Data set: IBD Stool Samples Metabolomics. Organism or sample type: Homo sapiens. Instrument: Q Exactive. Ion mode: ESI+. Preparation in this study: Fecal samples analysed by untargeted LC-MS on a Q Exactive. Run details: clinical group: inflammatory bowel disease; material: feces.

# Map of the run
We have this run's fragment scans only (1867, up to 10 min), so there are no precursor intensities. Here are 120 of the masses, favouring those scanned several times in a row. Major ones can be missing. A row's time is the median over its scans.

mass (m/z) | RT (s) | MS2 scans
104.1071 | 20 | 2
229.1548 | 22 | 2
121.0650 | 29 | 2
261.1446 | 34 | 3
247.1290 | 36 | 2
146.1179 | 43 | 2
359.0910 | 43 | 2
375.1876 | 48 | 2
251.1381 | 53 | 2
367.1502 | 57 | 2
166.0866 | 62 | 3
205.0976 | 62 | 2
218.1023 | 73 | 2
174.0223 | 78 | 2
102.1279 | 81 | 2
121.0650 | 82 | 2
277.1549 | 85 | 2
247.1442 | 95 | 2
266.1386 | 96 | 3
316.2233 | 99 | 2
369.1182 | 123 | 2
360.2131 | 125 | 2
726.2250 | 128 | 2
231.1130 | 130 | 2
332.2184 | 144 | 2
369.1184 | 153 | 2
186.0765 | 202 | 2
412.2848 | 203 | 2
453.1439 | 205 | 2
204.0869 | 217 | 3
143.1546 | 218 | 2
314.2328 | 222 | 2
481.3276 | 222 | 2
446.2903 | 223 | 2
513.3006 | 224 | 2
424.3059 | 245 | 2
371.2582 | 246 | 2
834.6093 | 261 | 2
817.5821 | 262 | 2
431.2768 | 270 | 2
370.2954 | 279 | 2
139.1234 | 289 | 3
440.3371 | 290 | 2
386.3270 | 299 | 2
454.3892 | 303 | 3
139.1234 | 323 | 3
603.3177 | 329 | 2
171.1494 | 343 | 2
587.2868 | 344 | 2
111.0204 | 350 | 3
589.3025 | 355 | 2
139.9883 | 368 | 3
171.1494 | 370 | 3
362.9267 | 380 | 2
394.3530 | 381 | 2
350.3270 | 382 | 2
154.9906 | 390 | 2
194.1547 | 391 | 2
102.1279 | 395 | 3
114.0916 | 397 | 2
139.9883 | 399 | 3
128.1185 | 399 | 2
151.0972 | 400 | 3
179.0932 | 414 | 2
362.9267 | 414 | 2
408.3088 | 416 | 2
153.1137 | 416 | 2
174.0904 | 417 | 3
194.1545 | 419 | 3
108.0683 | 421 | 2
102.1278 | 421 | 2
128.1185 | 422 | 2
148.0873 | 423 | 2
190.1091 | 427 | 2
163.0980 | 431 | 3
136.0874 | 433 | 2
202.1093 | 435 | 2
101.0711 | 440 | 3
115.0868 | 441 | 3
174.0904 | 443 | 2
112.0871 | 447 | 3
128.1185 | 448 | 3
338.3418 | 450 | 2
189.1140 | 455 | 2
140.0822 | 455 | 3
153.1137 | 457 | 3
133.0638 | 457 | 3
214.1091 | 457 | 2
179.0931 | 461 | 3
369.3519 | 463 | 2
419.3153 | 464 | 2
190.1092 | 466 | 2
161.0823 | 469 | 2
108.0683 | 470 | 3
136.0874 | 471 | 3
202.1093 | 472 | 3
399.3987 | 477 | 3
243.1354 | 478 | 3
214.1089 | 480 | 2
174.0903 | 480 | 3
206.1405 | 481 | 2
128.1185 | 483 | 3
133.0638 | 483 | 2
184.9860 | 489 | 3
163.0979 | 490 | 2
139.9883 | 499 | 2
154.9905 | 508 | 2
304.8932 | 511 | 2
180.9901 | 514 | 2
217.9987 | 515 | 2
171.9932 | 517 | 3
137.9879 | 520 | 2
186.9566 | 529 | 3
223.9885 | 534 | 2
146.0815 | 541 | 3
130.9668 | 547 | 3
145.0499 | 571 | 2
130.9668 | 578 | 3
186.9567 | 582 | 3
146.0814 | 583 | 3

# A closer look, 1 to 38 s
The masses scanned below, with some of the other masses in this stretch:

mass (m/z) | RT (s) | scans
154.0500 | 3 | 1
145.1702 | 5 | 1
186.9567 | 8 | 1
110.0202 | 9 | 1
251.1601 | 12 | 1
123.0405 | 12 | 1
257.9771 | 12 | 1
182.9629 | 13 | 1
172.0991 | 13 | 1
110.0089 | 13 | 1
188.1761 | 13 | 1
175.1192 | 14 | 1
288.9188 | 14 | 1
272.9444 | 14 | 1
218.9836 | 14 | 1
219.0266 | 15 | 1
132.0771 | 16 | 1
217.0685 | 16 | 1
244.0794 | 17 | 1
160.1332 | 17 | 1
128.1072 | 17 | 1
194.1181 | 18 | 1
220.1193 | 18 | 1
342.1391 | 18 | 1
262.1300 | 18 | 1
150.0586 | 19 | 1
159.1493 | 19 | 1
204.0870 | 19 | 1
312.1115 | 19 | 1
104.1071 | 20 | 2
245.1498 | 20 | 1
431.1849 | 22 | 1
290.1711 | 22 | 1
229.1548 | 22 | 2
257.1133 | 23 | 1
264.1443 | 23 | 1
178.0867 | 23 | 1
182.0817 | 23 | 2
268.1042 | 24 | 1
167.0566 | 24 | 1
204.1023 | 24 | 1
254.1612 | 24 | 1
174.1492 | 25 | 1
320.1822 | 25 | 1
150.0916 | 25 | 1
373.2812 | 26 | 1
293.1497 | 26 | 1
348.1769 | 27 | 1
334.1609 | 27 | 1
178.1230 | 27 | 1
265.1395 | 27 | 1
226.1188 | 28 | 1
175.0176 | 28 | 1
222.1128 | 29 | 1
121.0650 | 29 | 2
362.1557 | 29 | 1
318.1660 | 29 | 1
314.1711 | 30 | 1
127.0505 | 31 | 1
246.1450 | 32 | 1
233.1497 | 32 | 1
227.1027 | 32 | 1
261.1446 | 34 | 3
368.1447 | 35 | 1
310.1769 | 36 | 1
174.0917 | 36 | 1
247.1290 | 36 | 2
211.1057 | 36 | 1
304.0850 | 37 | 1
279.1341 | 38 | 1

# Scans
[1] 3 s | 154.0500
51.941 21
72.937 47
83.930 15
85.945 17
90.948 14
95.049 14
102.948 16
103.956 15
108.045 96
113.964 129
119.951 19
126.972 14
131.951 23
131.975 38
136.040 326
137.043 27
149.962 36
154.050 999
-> Likely formula C7H7NO3 ([M+H]+, ion C7H8NO3+). Likely class: Benzene and substituted derivatives.
Possible structures for C7H7NO3 [M+H]+ (probability): 5-Aminosalicylic acid, Nc1ccc(O)c(C(=O)O)c1: 0.31; Iso-maleimycin, O=C1NC(=O)C2=C1CC(O)C2: 0.06; 2-Amino-5-hydroxybenzoic acid, Nc1ccc(O)cc1C(=O)O: 0.06; 3-Hydroxyanthranilic acid, Nc1c(O)cccc1C(=O)O: 0.06; none of these: 0.51
Annotated peaks: 95.049: C6H7O+ loss of CHNO2; 108.045: C6H6NO+ loss of CH2O2; 136.040: C7H6NO2+ loss of H2O; 154.050: precursor

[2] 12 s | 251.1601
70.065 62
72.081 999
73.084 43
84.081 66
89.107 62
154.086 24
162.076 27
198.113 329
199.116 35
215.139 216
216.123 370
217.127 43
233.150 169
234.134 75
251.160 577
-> Likely formula C10H22N2O5 ([M+H]+, ion C10H23N2O5+). Likely class: Organooxygen compounds.
Possible structures for C10H22N2O5 [M+H]+ (probability): NCCCCNCC(=O)C(O)C(O)C(O)CO (in silico): 0.05; NCCCCNC1C(O)OC(CO)C(O)C1O (in silico): 0.04; NCCCCNCC1(O)OC(CO)C(O)C1O (in silico): 0.04; NCCCCNC(C=O)C(O)C(O)C(O)CO (in silico): 0.03; none of these: 0.84
Annotated peaks: 70.065: C4H8N+ loss of C6H15NO5; 72.081: C4H10N+ loss of C6H13NO5; 84.081: C5H10N+ loss of C5H13NO5; 89.107: C4H13N2+ loss of C6H10O5; 198.113: C10H16NO3+ loss of 2 H2O + NH3; 215.139: C10H19N2O3+ loss of 2 H2O; 216.123: C10H18NO4+ loss of H2O + NH3; 233.150: C10H21N2O4+ loss of H2O; 234.134: C10H20NO5+ loss of NH3; 251.160: precursor

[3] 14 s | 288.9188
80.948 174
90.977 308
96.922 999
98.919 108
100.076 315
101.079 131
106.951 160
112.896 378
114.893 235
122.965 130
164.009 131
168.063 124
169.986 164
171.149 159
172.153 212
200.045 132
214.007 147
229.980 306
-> Reads as inorganic or metal-containing ion. This scan alone may not settle the call.

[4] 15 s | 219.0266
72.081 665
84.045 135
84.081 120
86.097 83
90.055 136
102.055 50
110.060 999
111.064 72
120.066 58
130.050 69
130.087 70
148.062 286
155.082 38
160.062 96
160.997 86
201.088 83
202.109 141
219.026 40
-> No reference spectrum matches. No formula scored well. By mass alone: 130.050 C5H8NO3+, 102.055 C4H8NO2+, 90.055 C3H8NO2+, 84.045 C4H6NO+.

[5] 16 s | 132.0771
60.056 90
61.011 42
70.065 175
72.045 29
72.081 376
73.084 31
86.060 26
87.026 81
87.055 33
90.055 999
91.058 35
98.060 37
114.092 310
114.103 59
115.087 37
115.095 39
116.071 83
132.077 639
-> Likely formula C4H9N3O2 ([M+H]+, ion C4H10N3O2+).
Possible structures for C4H9N3O2 [M+H]+ (probability): Creatine, CN(CC(=O)O)C(=N)N: 0.18; 2-carbamimidamidopropanoic acid, CC(NC(=N)N)C(=O)O: 0.09; none of these: 0.73
Annotated peaks: 90.055: C3H8NO2+ loss of CH2N2; 132.077: precursor

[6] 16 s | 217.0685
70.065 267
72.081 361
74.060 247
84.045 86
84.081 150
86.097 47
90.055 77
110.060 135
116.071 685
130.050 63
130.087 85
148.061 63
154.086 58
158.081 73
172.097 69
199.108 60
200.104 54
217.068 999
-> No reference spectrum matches. No formula scored well. By mass alone: 148.061 C5H10NO4+, 110.060 C6H8NO+, 84.045 C4H6NO+, 74.060 C3H8NO+, 70.065 C4H8N+. Often a marker: 70.065 (proline immonium); isomers are possible.

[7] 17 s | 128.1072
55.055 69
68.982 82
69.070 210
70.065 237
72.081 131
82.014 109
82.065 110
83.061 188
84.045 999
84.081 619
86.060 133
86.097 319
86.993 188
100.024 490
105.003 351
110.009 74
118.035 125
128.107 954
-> Ion formula C7H14NO+; adduct and structure open.
Annotated peaks: 55.055: C4H7+ loss of C3H7NO; 69.070: C5H9+ loss of C2H5NO; 70.065: C4H8N+ loss of C3H6O; 72.081: C4H10N+ loss of C3H4O; 82.065: C5H8N+ loss of C2H6O; 84.045: C4H6NO+ loss of C3H8; 84.081: C5H10N+ loss of C2H4O; 86.060: C4H8NO+ loss of C3H6; 86.097: C5H12N+ loss of C2H2O; 128.107: precursor

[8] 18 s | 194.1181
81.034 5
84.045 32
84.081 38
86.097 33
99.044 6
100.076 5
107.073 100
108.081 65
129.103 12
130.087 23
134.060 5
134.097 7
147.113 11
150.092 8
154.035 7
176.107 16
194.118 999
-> Likely formula C11H15NO2 ([M+H]+, ion C11H16NO2+).
Annotated peaks: 81.034: C5H5O+ loss of C6H11NO; 84.045: C4H6NO+ loss of C7H10O; 84.081: C5H10N+ loss of C6H6O2; 86.097: C5H12N+ loss of C6H4O2; 99.044: C5H7O2+ loss of C6H9N; 100.076: C5H10NO+ loss of C6H6O; 107.073: C7H9N+•; 108.081: C7H10N+ loss of C4H6O2; 130.087: C6H12NO2+ loss of C5H4; 134.060: C8H8NO+ loss of C3H8O; 134.097: C9H12N+ loss of C2H4O2; 150.092: C9H12NO+ loss of C2H4O; 176.107: C11H14NO+ loss of H2O; 194.118: precursor

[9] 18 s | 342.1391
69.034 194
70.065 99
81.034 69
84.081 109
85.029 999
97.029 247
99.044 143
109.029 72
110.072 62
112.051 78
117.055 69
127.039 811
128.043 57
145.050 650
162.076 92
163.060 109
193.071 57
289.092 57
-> Likely formula C12H20O10 ([M+NH4]+, ion C12H24NO10+).
Annotated peaks: 69.034: C4H5O+; 81.034: C5H5O+; 85.029: C4H5O2+; 97.029: C5H5O2+; 99.044: C5H7O2+; 109.029: C6H5O2+; 117.055: C5H9O3+; 127.039: C6H7O3+; 145.050: C6H9O4+ loss of C6H15NO6; 162.076: C6H12NO4+ loss of C6H12O6; 163.060: C6H11O5+ loss of C6H13NO5; 193.071: C7H13O6+ loss of C5H11NO4; 289.092: C12H17O8+ loss of 2 H2O + NH3

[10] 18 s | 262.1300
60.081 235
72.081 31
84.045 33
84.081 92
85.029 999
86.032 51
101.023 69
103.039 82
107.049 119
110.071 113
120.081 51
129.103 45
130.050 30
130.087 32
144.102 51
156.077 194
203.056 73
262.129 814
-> A weak lead: CAR 4:1;O2, C11H19NO6, [M+H]+.
Annotated peaks: 60.081: C3H10N+; 84.081: C5H10N+ loss of C6H10O6; 85.029: C4H5O2+ loss of C7H15NO4; 101.023: C4H5O3+ loss of C7H15NO3; 103.039: C4H7O3+ loss of C7H13NO3; 107.049: C7H7O+; 120.081: C8H10N+; 144.102: C7H14NO2+ loss of C4H6O4; 203.056: C8H11O6+ loss of C3H9N; 262.129: precursor

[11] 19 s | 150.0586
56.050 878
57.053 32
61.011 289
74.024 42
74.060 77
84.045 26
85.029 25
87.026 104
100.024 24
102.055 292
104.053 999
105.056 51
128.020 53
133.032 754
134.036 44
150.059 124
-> C5H11NO2S, seen as [M+H]+. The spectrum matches Methionine, CSCCC(N)C(=O)O (MSI level 2). Class: Carboxylic acids and derivatives.
Annotated peaks: 56.050: C3H6N+ loss of C2H6O2S; 61.011: C2H5S+ loss of C3H7NO2; 74.024: C2H4NO2+ loss of C3H8S; 74.060: C3H8NO+ loss of C2H4OS; 84.045: C4H6NO+; 85.029: C4H5O2+; 87.026: C4H7S+ loss of CH5NO2; 102.055: C4H8NO2+ loss of CH4S; 104.053: C4H10NS+ loss of CH2O2; 133.032: C5H9O2S+ loss of NH3; 150.059: precursor

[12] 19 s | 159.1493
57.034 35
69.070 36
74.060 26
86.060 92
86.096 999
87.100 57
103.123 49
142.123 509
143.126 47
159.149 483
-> Neutral formula C8H18N2O ([M+H]+); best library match C3:0 Cadaverine, SMILES NCCCCCNC(=O)CC.
Annotated peaks: 57.034: C3H5O+ loss of C5H14N2; 69.070: C5H9+ loss of C3H10N2O; 74.060: C3H8NO+ loss of C5H11N; 86.060: C4H8NO+ (*CNC(=O)CC); 86.096: C5H12N+ (*CCCCCN); 103.123: C5H15N2+ (*NCCCCCN); 142.123: C8H16NO+ loss of NH3; 159.149: precursor

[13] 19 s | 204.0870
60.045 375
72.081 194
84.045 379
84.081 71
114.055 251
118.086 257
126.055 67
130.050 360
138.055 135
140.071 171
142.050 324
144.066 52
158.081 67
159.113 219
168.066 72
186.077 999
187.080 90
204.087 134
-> Ion formula C8H14NO5+; adduct and structure open. Likely class: Carboxylic acids and derivatives.
Annotated peaks: 60.045: C2H6NO+ loss of C6H8O4; 72.081: C4H10N+ loss of C4H4O5; 84.045: C4H6NO+ loss of C4H8O4; 84.081: C5H10N+ loss of C3H4O5; 114.055: C5H8NO2+ loss of C3H6O3; 118.086: C5H12NO2+ loss of C3H2O3; 126.055: C6H8NO2+ loss of C2H6O3; 130.050: C5H8NO3+ loss of C3H6O2; 138.055: C7H8NO2+; 140.071: C7H10NO2+ loss of CH2O2 + H2O; 142.050: C6H8NO3+ loss of C2H6O2; 144.066: C6H10NO3+ loss of C2H4O2; 158.081: C7H12NO3+ loss of CH2O2; 168.066: C8H10NO3+ loss of 2 H2O; 186.077: C8H12NO4+ loss of H2O; 204.087: precursor

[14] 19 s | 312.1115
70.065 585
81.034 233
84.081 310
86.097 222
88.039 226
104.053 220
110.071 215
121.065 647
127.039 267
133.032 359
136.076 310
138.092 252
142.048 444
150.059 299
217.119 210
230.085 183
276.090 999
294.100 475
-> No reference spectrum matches. Ranked ion formulas (unconfirmed): C11H22NO7S+ 0.48. Mass differences fit H2O to 294.100, 2 H2O to 276.090, C6H10O5 to 150.059. By mass alone: 138.092 C8H12NO+, 136.076 C8H10NO+, 127.039 C6H7O3+, 121.065 C8H9O+, 110.071 C5H8N3+, 88.039 C3H6NO2+, 86.097 C5H12N+, 84.081 C5H10N+, 81.034 C5H5O+, 70.065 C4H8N+. Often a marker: 136.076 (tyrosine immonium), 110.071 (histidine immonium), 86.097 (leucine or isoleucine immonium); isomers are possible.

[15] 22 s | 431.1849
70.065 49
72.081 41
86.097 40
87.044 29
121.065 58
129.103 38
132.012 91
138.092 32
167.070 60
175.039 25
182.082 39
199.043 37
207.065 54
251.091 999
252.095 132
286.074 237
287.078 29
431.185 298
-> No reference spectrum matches. Ranked ion formulas (unconfirmed): C19H31N2O7S+ 0.26. By mass alone: 121.065 C8H9O+.

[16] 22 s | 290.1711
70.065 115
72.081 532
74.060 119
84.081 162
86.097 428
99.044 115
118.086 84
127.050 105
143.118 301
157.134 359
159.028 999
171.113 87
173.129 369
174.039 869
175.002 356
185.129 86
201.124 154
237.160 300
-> Likely formula C12H23N3O5 ([M+H]+, ion C12H24N3O5+).
Annotated peaks: 70.065: C4H8N+; 72.081: C4H10N+; 74.060: C3H8NO+; 84.081: C5H10N+; 86.097: C5H12N+; 99.044: C5H7O2+ loss of C7H17N3O3; 118.086: C5H12NO2+ loss of C7H12N2O3; 127.050: C5H7N2O2+ loss of C7H17NO3; 143.118: C7H15N2O+ loss of C5H9NO4; 157.134: C8H17N2O+ loss of C4H7NO4; 159.028: C4H5N3O4+•; 171.113: C8H15N2O2+ loss of C4H9NO3; 173.129: C8H17N2O2+ loss of C4H7NO3; 185.129: C9H17N2O2+ loss of C3H7NO3; 201.124: C9H17N2O3+ loss of C3H7NO2

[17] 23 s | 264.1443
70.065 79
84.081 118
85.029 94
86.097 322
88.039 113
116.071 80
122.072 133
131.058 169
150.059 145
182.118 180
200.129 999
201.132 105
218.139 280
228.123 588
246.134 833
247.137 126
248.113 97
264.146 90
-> Likely formula C11H21NO6 ([M+H]+, ion C11H22NO6+). Likely class: Carboxylic acids and derivatives.
Possible structures for C11H21NO6 [M+H]+ (probability): CC(C)CC(NCC(=O)C(O)C(O)CO)C(=O)O: 0.19; CC(C)CC(NCC1(O)OCC(O)C1O)C(=O)O (in silico): 0.06; none of these: 0.75
Annotated peaks: 70.065: C4H8N+ loss of C7H14O6; 84.081: C5H10N+ loss of C6H12O6; 85.029: C4H5O2+ loss of C7H17NO4; 86.097: C5H12N+ loss of C6H10O6; 88.039: C3H6NO2+ loss of C8H16O4; 116.071: C5H10NO2+ loss of C6H12O4; 182.118: C10H16NO2+; 200.129: C10H18NO3+ loss of CH2O2 + H2O; 218.139: C10H20NO4+ loss of CH2O2; 228.123: C11H18NO4+ loss of 2 H2O; 246.134: C11H20NO5+ loss of H2O; 248.113: C10H18NO6+ loss of CH4; 264.146: precursor

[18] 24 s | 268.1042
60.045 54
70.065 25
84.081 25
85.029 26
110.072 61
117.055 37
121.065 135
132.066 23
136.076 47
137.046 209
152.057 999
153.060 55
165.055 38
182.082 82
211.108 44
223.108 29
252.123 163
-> Likely formula C10H13N5O4 ([M+H]+, ion C10H14N5O4+). Likely class: Purine nucleosides.
Possible structures for C10H13N5O4 [M+H]+ (probability): 2'-Deoxyguanosine, N=c1nc(O)c2ncn(C3CC(O)C(CO)O3)c2[nH]1: 0.22; O=c1[nH]c(NC2CC(O)C(CO)O2)nc2nc[nH]c12: 0.06; none of these: 0.72
Annotated peaks: 60.045: C2H6NO+; 110.072: C5H8N3+ loss of C5H6N2O4; 136.076: C8H10NO+ loss of C2H4N4O3; 137.046: C5H5N4O+ loss of C5H9NO3; 152.057: C5H6N5O+ loss of C5H8O3

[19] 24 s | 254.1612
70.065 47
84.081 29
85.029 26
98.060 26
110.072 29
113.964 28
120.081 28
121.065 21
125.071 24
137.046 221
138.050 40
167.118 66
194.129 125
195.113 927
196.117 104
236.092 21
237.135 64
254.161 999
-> Ion formula C11H20N5O2+; adduct and structure open. Likely class: Carboxylic acids and derivatives.
Annotated peaks: 70.065: C4H8N+ loss of C7H12N4O2; 137.046: C5H5N4O+ loss of C6H15NO; 167.118: C9H15N2O+ loss of C2H5N3O; 194.129: C10H16N3O+ loss of CH4N2O; 195.113: C10H15N2O2+ loss of CH5N3; 237.135: C11H17N4O2+ loss of NH3; 254.161: precursor

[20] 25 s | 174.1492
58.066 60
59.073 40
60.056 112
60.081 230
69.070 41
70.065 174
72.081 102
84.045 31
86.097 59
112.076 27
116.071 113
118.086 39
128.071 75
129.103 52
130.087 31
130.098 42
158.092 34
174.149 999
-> Ion formula C9H20NO2+; adduct and structure open.
Annotated peaks: 58.066: C3H8N+ loss of C6H12O2; 60.081: C3H10N+ loss of C6H10O2; 69.070: C5H9+ loss of C4H11NO2; 70.065: C4H8N+ loss of C5H12O2; 72.081: C4H10N+ loss of C5H10O2; 84.045: C4H6NO+; 86.097: C5H12N+ loss of C4H8O2; 112.076: C6H10NO+; 116.071: C5H10NO2+ loss of C4H10; 118.086: C5H12NO2+ loss of C4H8; 130.087: C6H12NO2+ loss of C3H8; 174.149: precursor

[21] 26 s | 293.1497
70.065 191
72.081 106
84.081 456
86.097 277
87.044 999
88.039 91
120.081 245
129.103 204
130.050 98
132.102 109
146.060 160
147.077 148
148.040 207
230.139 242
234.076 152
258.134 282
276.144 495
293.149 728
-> Tentative composition C15H21N2O4+. This ion alone may not settle the call.
Annotated peaks: 70.065: C4H8N+; 72.081: C4H10N+; 84.081: C5H10N+; 86.097: C5H12N+; 87.044: C4H7O2+; 88.039: C3H6NO2+; 120.081: C8H10N+ loss of C7H11NO4; 129.103: C6H13N2O+ loss of C9H8O3; 130.050: C5H8NO3+ loss of C10H13NO; 132.102: C6H14NO2+ loss of C9H7NO2; 146.060: C9H8NO+ loss of C6H13NO3; 147.077: C5H11N2O3+ loss of C10H10O; 148.040: C8H6NO2+ loss of C7H15NO2; 234.076: C12H12NO4+ loss of C3H9N; 293.149: precursor

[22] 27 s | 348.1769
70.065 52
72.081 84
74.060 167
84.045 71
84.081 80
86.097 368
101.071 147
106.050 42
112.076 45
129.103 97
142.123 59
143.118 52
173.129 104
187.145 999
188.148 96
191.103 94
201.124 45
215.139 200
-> Likely formula C14H25N3O7 ([M+H]+, ion C14H26N3O7+). Likely class: Polypeptides.
Annotated peaks: 70.065: C4H8N+; 72.081: C4H10N+; 74.060: C3H8NO+; 84.045: C4H6NO+; 84.081: C5H10N+; 86.097: C5H12N+; 101.071: C4H9N2O+; 106.050: C3H8NO3+; 112.076: C6H10NO+; 129.103: C6H13N2O+; 142.123: C8H16NO+; 143.118: C7H15N2O+; 173.129: C8H17N2O2+ loss of C6H9NO5; 187.145: C9H19N2O2+ loss of C5H7NO5; 191.103: C7H15N2O4+ loss of C7H11NO3; 201.124: C9H17N2O3+ loss of C5H9NO4; 215.139: C10H19N2O3+ loss of C4H7NO4

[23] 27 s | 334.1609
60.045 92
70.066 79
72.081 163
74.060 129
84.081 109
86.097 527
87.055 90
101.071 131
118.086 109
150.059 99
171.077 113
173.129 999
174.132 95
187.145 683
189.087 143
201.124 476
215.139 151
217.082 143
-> Likely formula C13H23N3O7 ([M+H]+, ion C13H24N3O7+).
Annotated peaks: 60.045: C2H6NO+; 70.066: C4H8N+; 72.081: C4H10N+; 74.060: C3H8NO+; 84.081: C5H10N+; 86.097: C5H12N+; 87.055: C3H7N2O+; 101.071: C4H9N2O+; 118.086: C5H12NO2+; 171.077: C7H11N2O3+ loss of C6H13NO4; 173.129: C8H17N2O2+ loss of C5H7NO5; 187.145: C9H19N2O2+ loss of C4H5NO5; 189.087: C7H13N2O4+ loss of C6H11NO3; 201.124: C9H17N2O3+ loss of C4H7NO4; 215.139: C10H19N2O3+ loss of C3H5NO4; 217.082: C8H13N2O5+ loss of C5H11NO2

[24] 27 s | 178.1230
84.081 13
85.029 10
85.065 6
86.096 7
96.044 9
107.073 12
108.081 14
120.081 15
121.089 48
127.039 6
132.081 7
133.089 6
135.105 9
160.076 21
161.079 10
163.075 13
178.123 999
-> Ion formula C11H16NO+; adduct and structure open.
Annotated peaks: 84.081: C5H10N+ loss of C6H6O; 85.065: C5H9O+ loss of C6H7N; 86.096: C5H12N+ loss of C6H4O; 96.044: C5H6NO+ loss of C6H10; 107.073: C7H9N+•; 108.081: C7H10N+ loss of C4H6O; 120.081: C8H10N+ loss of C3H6O; 121.089: C8H11N+•; 132.081: C9H10N+ loss of C2H6O; 135.105: C9H13N+•; 178.123: precursor

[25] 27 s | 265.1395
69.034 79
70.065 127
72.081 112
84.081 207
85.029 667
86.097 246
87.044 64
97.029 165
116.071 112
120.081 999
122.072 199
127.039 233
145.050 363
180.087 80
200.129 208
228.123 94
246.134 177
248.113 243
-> Tentative composition C10H21N2O6+. This ion alone may not settle the call.
Annotated peaks: 69.034: C4H5O+ loss of C6H16N2O5; 70.065: C4H8N+ loss of C6H13NO6; 72.081: C4H10N+ loss of C6H11NO6; 84.081: C5H10N+ loss of C5H11NO6; 85.029: C4H5O2+ loss of C6H16N2O4; 86.097: C5H12N+ loss of C5H9NO6; 87.044: C4H7O2+ loss of C6H14N2O4; 97.029: C5H5O2+; 116.071: C5H10NO2+ loss of C5H11NO4; 120.081: C8H10N+; 127.039: C6H7O3+; 145.050: C6H9O4+ loss of C4H12N2O2; 180.087: C6H14NO5+ loss of C4H7NO; 248.113: C10H18NO6+ loss of NH3

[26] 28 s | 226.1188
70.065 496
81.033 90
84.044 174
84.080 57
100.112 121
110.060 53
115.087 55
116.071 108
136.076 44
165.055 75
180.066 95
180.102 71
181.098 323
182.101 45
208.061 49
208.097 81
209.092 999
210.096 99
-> Likely formula C10H15N3O3 ([M+H]+, ion C10H16N3O3+). Likely class: Carboxylic acids and derivatives.
Annotated peaks: 70.065: C4H8N+ loss of C6H8N2O3; 81.033: C5H5O+ loss of C5H11N3O2; 84.044: C4H6NO+ loss of C6H10N2O2; 84.080: C5H10N+ loss of C5H6N2O3; 100.112: C6H14N+ loss of C4H2N2O3; 110.060: C6H8NO+ loss of C4H8N2O2; 115.087: C5H11N2O+ loss of C5H5NO2; 116.071: C5H10NO2+ loss of C5H6N2O; 136.076: C8H10NO+ loss of C2H6N2O2; 165.055: C9H9O3+ loss of CH7N3; 180.066: C9H10NO3+ loss of CH6N2; 181.098: C9H13N2O2+ loss of CH3NO; 209.092: C10H13N2O3+ loss of NH3

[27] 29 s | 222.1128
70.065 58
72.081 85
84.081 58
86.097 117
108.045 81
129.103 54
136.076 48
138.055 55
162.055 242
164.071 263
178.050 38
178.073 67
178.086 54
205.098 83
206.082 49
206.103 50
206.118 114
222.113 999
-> Likely formula C12H15NO3 ([M+H]+, ion C12H16NO3+).
Annotated peaks: 70.065: C4H8N+ loss of C8H8O3; 72.081: C4H10N+ loss of C8H6O3; 84.081: C5H10N+ loss of C7H6O3; 86.097: C5H12N+ loss of C7H4O3; 108.045: C6H6NO+ loss of C6H10O2; 136.076: C8H10NO+ loss of C4H6O2; 138.055: C7H8NO2+ loss of C5H8O; 162.055: C9H8NO2+ loss of C3H8O; 164.071: C9H10NO2+ loss of C3H6O; 178.050: C9H8NO3+ loss of C3H8; 178.086: C10H12NO2+ loss of C2H4O; 206.082: C11H12NO3+ loss of CH4; 222.113: precursor

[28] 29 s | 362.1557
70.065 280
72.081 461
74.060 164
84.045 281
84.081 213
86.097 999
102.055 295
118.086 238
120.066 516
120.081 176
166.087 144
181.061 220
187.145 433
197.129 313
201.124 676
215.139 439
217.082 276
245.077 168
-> Likely formula C14H23N3O8 ([M+H]+, ion C14H24N3O8+).
Annotated peaks: 70.065: C4H8N+; 72.081: C4H10N+; 74.060: C3H8NO+; 84.045: C4H6NO+; 84.081: C5H10N+; 86.097: C5H12N+; 102.055: C4H8NO2+; 118.086: C5H12NO2+; 120.066: C4H10NO3+; 120.081: C8H10N+; 166.087: C9H12NO2+ loss of C5H12N2O6; 181.061: C8H9N2O3+ loss of C6H15NO5; 187.145: C9H19N2O2+ loss of C5H5NO6; 197.129: C10H17N2O2+ loss of C4H7NO6; 201.124: C9H17N2O3+ loss of C5H7NO5; 215.139: C10H19N2O3+ loss of C4H5NO5; 217.082: C8H13N2O5+ loss of C6H11NO3; 245.077: C9H13N2O6+ loss of C5H11NO2

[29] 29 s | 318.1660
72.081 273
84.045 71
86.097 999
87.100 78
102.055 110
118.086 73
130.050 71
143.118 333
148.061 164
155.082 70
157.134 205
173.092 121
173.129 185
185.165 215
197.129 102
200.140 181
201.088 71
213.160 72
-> Likely formula C13H23N3O6 ([M+H]+, ion C13H24N3O6+). Likely class: Polypeptides.
Annotated peaks: 72.081: C4H10N+; 84.045: C4H6NO+; 86.097: C5H12N+; 102.055: C4H8NO2+; 118.086: C5H12NO2+; 130.050: C5H8NO3+ loss of C8H16N2O3; 143.118: C7H15N2O+ loss of C6H9NO5; 148.061: C5H10NO4+ loss of C8H14N2O2; 155.082: C7H11N2O2+ loss of C6H13NO4; 157.134: C8H17N2O+ loss of C5H7NO5; 173.092: C7H13N2O3+ loss of C6H11NO3; 173.129: C8H17N2O2+ loss of C5H7NO4; 185.165: C10H21N2O+ loss of C3H3NO5; 197.129: C10H17N2O2+ loss of C3H7NO4; 200.140: C9H18N3O2+ loss of C4H6O4; 201.088: C8H13N2O4+ loss of C5H11NO2; 213.160: C11H21N2O2+ loss of C2H3NO4

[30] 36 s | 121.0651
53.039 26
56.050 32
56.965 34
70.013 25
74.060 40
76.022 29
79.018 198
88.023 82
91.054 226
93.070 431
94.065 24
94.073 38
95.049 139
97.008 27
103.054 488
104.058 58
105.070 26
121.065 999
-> Ion formula C8H9O+; adduct and structure open.
Annotated peaks: 53.039: C4H5+ loss of C4H4O; 79.018: C5H3O+ loss of C3H6; 91.054: C7H7+ loss of CH2O; 93.070: C7H9+ loss of CO; 95.049: C6H7O+ loss of C2H2; 103.054: C8H7+ loss of H2O; 121.065: precursor

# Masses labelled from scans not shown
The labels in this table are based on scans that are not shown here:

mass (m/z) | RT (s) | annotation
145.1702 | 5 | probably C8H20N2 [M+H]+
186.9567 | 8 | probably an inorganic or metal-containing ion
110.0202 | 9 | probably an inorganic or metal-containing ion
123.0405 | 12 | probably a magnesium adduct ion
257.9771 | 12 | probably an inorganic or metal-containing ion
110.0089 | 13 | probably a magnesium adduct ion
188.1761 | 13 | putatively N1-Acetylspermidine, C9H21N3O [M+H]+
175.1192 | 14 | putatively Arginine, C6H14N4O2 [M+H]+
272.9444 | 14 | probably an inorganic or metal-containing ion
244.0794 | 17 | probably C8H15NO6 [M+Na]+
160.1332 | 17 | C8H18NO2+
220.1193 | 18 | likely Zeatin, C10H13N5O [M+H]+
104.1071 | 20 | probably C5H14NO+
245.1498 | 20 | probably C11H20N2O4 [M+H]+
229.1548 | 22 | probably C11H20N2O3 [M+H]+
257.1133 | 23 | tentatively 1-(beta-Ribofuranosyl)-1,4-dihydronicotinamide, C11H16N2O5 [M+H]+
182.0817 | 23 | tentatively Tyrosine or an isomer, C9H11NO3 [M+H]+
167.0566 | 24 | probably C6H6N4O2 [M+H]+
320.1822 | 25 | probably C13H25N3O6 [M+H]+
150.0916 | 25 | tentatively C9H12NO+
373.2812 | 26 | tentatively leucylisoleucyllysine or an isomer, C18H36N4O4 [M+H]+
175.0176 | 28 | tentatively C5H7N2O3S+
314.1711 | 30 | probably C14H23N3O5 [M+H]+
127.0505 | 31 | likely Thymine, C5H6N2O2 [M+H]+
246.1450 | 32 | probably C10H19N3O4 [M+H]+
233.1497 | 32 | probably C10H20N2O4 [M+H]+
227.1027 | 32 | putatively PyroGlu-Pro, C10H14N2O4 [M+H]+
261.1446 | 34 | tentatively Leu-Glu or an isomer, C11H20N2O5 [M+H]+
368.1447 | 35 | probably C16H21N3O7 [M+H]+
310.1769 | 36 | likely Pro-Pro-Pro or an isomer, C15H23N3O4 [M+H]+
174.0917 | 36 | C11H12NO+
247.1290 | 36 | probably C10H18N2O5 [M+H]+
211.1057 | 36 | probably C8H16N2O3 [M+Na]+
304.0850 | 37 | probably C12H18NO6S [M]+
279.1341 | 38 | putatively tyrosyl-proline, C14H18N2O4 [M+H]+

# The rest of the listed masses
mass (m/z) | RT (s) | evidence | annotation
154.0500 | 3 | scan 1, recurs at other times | probably C7H7NO3 [M+H]+ (perhaps background, or a peak's tail)
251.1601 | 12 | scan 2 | probably C10H22N2O5 [M+H]+
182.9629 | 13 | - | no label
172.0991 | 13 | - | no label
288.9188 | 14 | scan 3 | probably an inorganic or metal-containing ion
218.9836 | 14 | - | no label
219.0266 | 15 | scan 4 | no label
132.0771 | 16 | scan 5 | probably C4H9N3O2 [M+H]+
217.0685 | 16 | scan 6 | no label
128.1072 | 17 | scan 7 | C7H14NO+
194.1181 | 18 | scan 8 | probably C11H15NO2 [M+H]+
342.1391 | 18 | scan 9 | probably C12H20O10 [M+NH4]+
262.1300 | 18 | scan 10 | tentatively CAR 4:1;O2, C11H19NO6 [M+H]+
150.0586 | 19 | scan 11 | putatively Methionine, C5H11NO2S [M+H]+
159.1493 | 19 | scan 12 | putatively C3:0 Cadaverine, C8H18N2O [M+H]+
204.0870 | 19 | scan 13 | C8H14NO5+
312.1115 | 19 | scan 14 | no label
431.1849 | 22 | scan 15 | no label
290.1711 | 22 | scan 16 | probably C12H23N3O5 [M+H]+
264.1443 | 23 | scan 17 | probably C11H21NO6 [M+H]+
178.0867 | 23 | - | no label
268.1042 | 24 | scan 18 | probably C10H13N5O4 [M+H]+
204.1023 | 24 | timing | probably [M+H-H2O]+ of the molecule that gives 222.1128 (C12H15NO3)
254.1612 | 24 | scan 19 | C11H20N5O2+
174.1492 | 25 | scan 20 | C9H20NO2+
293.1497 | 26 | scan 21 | tentatively C15H21N2O4+
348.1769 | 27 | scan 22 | probably C14H25N3O7 [M+H]+
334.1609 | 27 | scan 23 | probably C13H23N3O7 [M+H]+
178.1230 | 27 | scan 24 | C11H16NO+
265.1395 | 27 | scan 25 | tentatively C10H21N2O6+
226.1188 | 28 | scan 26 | probably C10H15N3O3 [M+H]+
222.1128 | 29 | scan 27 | probably C12H15NO3 [M+H]+
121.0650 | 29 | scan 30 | C8H9O+
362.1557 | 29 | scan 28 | probably C14H23N3O8 [M+H]+
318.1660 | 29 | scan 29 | probably C13H23N3O6 [M+H]+

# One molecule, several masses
- At 29 s, 2 masses probably come from one molecule, C12H15NO3: 222.1128 [M+H]+ and 204.1023 [M+H-H2O]+.